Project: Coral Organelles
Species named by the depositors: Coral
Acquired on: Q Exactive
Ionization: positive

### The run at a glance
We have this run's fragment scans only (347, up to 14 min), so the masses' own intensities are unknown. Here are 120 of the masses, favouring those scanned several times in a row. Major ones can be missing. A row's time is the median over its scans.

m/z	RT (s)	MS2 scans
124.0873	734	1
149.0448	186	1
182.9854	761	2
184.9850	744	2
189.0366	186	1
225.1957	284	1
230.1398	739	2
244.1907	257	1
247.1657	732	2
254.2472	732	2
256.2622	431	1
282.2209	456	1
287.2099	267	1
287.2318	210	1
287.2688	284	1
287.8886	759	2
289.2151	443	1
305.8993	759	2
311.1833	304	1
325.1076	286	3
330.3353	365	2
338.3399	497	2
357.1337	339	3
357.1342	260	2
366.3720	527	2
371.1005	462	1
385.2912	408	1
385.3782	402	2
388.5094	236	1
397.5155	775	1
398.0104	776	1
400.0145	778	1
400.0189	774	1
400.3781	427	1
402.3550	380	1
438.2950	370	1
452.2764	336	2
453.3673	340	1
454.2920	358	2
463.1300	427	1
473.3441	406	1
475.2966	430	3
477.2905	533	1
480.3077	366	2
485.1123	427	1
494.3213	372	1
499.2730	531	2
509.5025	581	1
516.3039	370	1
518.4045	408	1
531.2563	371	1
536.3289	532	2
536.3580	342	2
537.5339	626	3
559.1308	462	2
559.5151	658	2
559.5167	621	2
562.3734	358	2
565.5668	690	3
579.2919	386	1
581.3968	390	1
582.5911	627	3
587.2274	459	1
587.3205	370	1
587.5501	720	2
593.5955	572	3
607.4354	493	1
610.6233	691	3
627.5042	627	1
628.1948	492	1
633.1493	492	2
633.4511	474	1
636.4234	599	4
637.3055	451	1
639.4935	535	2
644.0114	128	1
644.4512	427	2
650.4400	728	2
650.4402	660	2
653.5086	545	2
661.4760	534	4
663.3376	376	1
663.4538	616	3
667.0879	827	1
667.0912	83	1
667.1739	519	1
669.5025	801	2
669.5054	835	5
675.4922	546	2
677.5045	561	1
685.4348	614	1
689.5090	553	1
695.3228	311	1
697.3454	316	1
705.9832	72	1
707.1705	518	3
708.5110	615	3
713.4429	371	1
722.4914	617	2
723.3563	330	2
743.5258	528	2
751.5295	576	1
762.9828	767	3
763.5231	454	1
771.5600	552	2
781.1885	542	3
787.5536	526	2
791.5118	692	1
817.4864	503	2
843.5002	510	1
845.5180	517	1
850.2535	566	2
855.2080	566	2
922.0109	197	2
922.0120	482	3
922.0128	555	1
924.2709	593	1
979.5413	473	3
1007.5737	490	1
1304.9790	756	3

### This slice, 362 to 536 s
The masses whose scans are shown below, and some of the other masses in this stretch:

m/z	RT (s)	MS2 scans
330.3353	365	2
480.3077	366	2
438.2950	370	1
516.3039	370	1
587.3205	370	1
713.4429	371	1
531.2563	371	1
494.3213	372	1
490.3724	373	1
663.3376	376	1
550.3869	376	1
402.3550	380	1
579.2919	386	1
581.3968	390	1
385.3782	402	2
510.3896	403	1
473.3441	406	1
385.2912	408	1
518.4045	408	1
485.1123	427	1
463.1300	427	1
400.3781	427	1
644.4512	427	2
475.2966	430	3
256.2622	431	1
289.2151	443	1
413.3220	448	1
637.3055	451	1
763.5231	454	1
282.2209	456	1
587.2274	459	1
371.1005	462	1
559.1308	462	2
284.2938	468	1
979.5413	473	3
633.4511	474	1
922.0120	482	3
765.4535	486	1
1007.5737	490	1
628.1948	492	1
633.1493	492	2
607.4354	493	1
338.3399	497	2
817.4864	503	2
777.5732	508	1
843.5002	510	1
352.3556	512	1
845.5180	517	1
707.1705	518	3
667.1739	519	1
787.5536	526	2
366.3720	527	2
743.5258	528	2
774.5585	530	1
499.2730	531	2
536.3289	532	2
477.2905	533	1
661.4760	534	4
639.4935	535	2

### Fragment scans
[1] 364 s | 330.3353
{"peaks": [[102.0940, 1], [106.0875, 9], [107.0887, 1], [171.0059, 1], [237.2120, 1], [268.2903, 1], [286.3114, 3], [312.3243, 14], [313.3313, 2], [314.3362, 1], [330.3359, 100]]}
Best ion formula, uncertain: C20H44NO2+. A better scan would help confirm this.

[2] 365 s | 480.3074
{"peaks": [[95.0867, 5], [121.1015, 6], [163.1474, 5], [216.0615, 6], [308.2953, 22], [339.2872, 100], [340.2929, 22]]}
Composition C23H47NO7P+; not identified further. A better scan would help confirm this.

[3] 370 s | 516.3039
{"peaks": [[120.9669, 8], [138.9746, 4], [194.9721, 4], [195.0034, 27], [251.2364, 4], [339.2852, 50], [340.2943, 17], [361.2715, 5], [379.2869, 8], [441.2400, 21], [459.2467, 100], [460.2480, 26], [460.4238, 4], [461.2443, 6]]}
Best ion formula, uncertain: C24H48NNaO7P+. A better scan would help confirm this.

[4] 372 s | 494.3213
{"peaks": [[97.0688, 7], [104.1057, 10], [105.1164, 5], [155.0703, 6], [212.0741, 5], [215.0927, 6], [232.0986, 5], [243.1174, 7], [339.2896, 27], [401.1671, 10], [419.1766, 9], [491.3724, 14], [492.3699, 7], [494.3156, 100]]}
Small ions: 155.0703 C8H11O3+.

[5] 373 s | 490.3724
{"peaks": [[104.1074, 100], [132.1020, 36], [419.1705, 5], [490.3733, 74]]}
[M+H]+ of C26H51NO7; probably LDGCC 16:0, CCCCCCCCCCCCCCCC(=O)OCC(O)COC(OCC[N+](C)(C)C)C(=O)[O-] or a near isomer. (p = 0.82).
Fragment ions:
  104.1074 = C5H14NO+
  132.1020 = C6H14NO2+
  490.3733 = C26H52NO7+ precursor

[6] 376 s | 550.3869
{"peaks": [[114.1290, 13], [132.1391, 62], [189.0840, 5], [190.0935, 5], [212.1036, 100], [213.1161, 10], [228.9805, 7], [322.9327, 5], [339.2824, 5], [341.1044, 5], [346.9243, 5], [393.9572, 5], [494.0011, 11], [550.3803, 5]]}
A weak lead: LPC 20:1, C28H56NO7P, [M+H]+. (p = 0.53).
Fragment ions:
  132.1391 = C7H18NO+
  212.1036 = C11H16O4+•

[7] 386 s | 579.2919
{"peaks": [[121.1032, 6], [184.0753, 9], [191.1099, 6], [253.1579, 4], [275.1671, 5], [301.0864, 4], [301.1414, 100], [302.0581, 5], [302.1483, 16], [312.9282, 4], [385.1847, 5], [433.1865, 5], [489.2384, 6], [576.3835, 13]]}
Best ion formula, uncertain: C32H44NaO8+. (p = 0.86).
Fragment ions:
  253.1579 = C18H21O+
  301.0864 = C20H13O3+
  301.1414 = C16H22NaO4+
  302.1483 = C16H23NaO4+•
  433.1865 = C23H29O8+

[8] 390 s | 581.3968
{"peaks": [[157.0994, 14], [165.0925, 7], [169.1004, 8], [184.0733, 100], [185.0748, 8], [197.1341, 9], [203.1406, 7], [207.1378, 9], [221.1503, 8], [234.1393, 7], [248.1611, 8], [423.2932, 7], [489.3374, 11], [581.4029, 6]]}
No confident match or formula.

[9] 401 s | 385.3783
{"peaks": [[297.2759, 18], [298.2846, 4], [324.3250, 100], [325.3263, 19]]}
Likely formula C23H48N2O2 ([M+H]+, ion C23H49N2O2+). A better scan would help confirm this. (p = 0.72).
Possible structures for C23H48N2O2 [M+H]+ (probability):
  N,N-dimethyl-3-(octadecanoylamino)propan-1-amine oxide, CCCCCCCCCCCCCCCCCC(=O)NCCC[N+](C)(C)[O-] (0.47)
  CC(C)CCCCCCCCCCCCCCC(=O)NCCC[N+](C)(C)[O-] (0.04)
  something else (0.49)
Fragment ions:
  324.3250 = C21H42NO+

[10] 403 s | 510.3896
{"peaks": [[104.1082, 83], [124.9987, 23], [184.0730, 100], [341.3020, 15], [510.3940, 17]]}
Composition C26H57NO6P+; not identified further. A better scan would help confirm this.

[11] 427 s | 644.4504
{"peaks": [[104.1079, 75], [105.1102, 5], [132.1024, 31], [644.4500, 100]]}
[M+H]+ of C38H61NO7; probably CCC=CCC=CCC=CCC=CCC=CCC=CCC=CCCCCCC(=O)OCC(O)COC(OCC[N+](C)(C)C)C(=O)[O-] or a near isomer. (p = 0.73).
Fragment ions:
  104.1079 = C5H14NO+
  132.1024 = C6H14NO2+
  644.4500 = C38H62NO7+ precursor

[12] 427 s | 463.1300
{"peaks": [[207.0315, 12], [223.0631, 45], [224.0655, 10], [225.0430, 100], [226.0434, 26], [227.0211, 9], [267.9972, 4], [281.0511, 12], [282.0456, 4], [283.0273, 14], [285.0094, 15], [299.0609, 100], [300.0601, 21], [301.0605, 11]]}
No confident match or formula.

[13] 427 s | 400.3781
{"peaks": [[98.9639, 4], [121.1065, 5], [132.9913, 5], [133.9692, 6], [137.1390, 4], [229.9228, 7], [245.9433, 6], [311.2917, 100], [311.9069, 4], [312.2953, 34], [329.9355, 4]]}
Best ion formula, uncertain: C24H50NO3+. A better scan would help confirm this.

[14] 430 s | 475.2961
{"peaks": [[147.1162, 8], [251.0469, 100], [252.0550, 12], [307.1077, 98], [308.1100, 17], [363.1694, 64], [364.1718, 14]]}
Composition C28H44O4P+; not identified further. A better scan would help confirm this.

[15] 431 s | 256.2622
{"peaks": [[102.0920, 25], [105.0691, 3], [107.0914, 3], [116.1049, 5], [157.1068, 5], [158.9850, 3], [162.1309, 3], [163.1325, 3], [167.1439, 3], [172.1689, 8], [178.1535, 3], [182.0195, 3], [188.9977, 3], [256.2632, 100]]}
Small ions: 102.0920 C5H12NO+.

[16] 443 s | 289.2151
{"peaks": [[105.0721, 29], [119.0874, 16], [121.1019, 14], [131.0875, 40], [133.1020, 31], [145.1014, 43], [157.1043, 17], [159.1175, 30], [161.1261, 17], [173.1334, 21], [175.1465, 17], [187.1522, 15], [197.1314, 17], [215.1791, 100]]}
Best ion formula, uncertain: C19H29O2+. A better scan would help confirm this.

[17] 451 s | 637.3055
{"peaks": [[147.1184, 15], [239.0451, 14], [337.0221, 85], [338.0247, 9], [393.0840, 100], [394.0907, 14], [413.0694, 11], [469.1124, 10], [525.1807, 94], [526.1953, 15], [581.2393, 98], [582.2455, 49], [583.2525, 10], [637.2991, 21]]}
Best ion formula, uncertain: C33H51O8P2+. A better scan would help confirm this.

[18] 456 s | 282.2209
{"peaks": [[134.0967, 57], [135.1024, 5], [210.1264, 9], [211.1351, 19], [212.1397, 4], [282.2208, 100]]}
Best ion formula, uncertain: C20H28N+. A better scan would help confirm this. (p = 0.84).
Possible structures for C20H27N [M+H]+ (probability):
  N-phenyl-4-(2,4,4-trimethylpentan-2-yl)aniline, CC(C)(C)CC(C)(C)c1ccc(Nc2ccccc2)cc1 (0.11)
  4-(2-methylheptan-2-yl)-N-phenylaniline, CCCCCC(C)(C)c1ccc(Nc2ccccc2)cc1 (0.04)
  something else (0.85)
Fragment ions:
  134.0967 = C9H12N+
  211.1351 = C15H17N+•
  282.2208 = C20H28N+ precursor

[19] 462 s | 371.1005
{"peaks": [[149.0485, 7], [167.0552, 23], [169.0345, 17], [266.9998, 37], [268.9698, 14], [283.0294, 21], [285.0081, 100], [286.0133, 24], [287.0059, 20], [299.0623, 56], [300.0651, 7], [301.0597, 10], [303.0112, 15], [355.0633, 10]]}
Reads as siloxane background ion. (p = 0.95)

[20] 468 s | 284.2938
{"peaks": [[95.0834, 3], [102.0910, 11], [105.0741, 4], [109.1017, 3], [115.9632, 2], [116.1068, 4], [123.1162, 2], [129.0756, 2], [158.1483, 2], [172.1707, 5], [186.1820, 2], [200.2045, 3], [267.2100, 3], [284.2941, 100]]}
Small ions: 116.1068 C6H14NO+.

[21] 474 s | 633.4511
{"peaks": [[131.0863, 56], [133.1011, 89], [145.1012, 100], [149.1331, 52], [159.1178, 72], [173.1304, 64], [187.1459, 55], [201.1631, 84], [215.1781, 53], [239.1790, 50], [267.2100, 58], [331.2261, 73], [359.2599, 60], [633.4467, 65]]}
Small ions: 149.1331 C11H17+, 145.1012 C11H13+, 133.1011 C10H13+, 131.0863 C10H11+.

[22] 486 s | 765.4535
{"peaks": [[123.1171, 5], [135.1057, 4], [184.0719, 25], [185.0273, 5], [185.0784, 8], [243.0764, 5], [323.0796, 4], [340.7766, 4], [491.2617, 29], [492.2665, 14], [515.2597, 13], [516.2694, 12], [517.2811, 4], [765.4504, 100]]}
Small ions: 123.1171 C9H15+.

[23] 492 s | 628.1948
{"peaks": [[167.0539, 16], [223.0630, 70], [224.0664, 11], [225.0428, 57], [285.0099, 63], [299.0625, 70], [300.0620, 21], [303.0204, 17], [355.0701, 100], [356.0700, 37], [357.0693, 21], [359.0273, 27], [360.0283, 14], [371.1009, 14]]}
Reads as siloxane background ion. (p = 0.95)

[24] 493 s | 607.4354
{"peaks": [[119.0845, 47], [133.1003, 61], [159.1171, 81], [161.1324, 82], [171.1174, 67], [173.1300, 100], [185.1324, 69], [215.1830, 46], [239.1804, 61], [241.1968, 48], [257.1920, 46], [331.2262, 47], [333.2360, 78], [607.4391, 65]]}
Best ion formula, uncertain: C39H59O5+. A better scan would help confirm this.

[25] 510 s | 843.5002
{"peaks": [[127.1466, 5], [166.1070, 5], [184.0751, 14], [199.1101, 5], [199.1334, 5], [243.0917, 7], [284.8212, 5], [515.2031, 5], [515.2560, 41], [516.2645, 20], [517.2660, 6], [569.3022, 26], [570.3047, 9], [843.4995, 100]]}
No confident match or formula.

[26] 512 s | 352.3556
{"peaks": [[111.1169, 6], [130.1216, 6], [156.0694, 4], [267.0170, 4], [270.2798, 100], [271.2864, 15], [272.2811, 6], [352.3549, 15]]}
Likely formula C23H45NO ([M+H]+, ion C23H46NO+). (p = 0.90).
Possible structures for C23H45NO [M+H]+ (probability):
  N-cyclohexylheptadecanamide, CCCCCCCCCCCCCCCCC(=O)NC1CCCCC1 (0.25)
  CCCCCCCCCCCCCCCC(=O)N(C)C1CCCCC1 (in silico) (0.04)
  something else (0.71)
Fragment ions:
  111.1169 = C8H15+
  270.2798 = C17H36NO+
  352.3549 = C23H46NO+ precursor

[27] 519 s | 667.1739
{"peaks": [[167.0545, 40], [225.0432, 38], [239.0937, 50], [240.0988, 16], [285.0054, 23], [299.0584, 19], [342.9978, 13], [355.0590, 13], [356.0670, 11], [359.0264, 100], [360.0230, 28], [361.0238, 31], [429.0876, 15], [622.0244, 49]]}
Reads as siloxane background ion. (p = 0.95)

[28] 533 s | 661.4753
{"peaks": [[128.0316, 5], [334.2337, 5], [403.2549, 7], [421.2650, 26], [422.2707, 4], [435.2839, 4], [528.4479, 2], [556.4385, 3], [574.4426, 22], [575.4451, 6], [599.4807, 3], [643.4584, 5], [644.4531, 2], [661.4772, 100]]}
Likely formula C36H66N2O7 ([M+Na]+, ion C36H66N2NaO7+).

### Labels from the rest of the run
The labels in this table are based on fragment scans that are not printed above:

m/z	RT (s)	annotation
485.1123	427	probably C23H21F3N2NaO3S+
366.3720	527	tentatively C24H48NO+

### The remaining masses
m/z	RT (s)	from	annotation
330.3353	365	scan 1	tentatively C20H44NO2+
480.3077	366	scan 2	probably C23H47NO7P+
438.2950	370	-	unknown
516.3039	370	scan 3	tentatively C24H48NNaO7P+
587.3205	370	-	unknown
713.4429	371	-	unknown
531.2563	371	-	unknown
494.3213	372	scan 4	unknown
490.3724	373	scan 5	likely LDGCC 16:0 or an isomer, C26H51NO7 [M+H]+
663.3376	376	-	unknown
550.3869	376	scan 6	tentatively LPC 20:1, C28H56NO7P [M+H]+
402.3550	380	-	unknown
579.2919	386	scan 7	tentatively C32H44NaO8+
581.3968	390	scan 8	unknown
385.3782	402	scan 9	probably C23H48N2O2 [M+H]+
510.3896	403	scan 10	probably C26H57NO6P+
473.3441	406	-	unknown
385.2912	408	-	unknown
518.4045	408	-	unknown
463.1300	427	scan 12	unknown
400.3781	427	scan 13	tentatively C24H50NO3+
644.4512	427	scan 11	likely CCC=CCC=CCC=CCC=CCC=CCC=CCC=CCCCCCC(=O)OCC(O)COC(OCC[N+](C)(C)C)C(=O)[O-] or an isomer, C38H61NO7 [M+H]+
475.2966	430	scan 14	probably C28H44O4P+
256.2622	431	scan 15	unknown
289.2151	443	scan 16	tentatively C19H29O2+
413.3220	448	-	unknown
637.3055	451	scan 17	tentatively C33H51O8P2+
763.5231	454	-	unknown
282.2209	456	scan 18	tentatively C20H28N+
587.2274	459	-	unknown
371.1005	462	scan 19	probably a siloxane background ion
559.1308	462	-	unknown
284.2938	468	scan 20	unknown
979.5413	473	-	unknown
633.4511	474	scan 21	unknown
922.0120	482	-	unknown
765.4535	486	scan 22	unknown
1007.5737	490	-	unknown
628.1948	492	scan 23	probably a siloxane background ion
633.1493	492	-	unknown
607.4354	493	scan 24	tentatively C39H59O5+
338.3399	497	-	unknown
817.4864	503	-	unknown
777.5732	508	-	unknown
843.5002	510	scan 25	unknown
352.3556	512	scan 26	probably C23H45NO [M+H]+
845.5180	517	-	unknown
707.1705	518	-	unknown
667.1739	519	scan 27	probably a siloxane background ion
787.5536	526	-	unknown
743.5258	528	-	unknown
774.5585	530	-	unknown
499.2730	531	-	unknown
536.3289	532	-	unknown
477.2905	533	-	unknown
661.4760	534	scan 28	probably C36H66N2O7 [M+Na]+
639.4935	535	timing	probably [M+H]+ of the molecule that gives 661.4760 (C36H66N2O7)

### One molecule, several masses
- At 534 s, 2 masses probably come from one molecule, C36H66N2O7: 661.4760 [M+Na]+ and 639.4935 [M+H]+.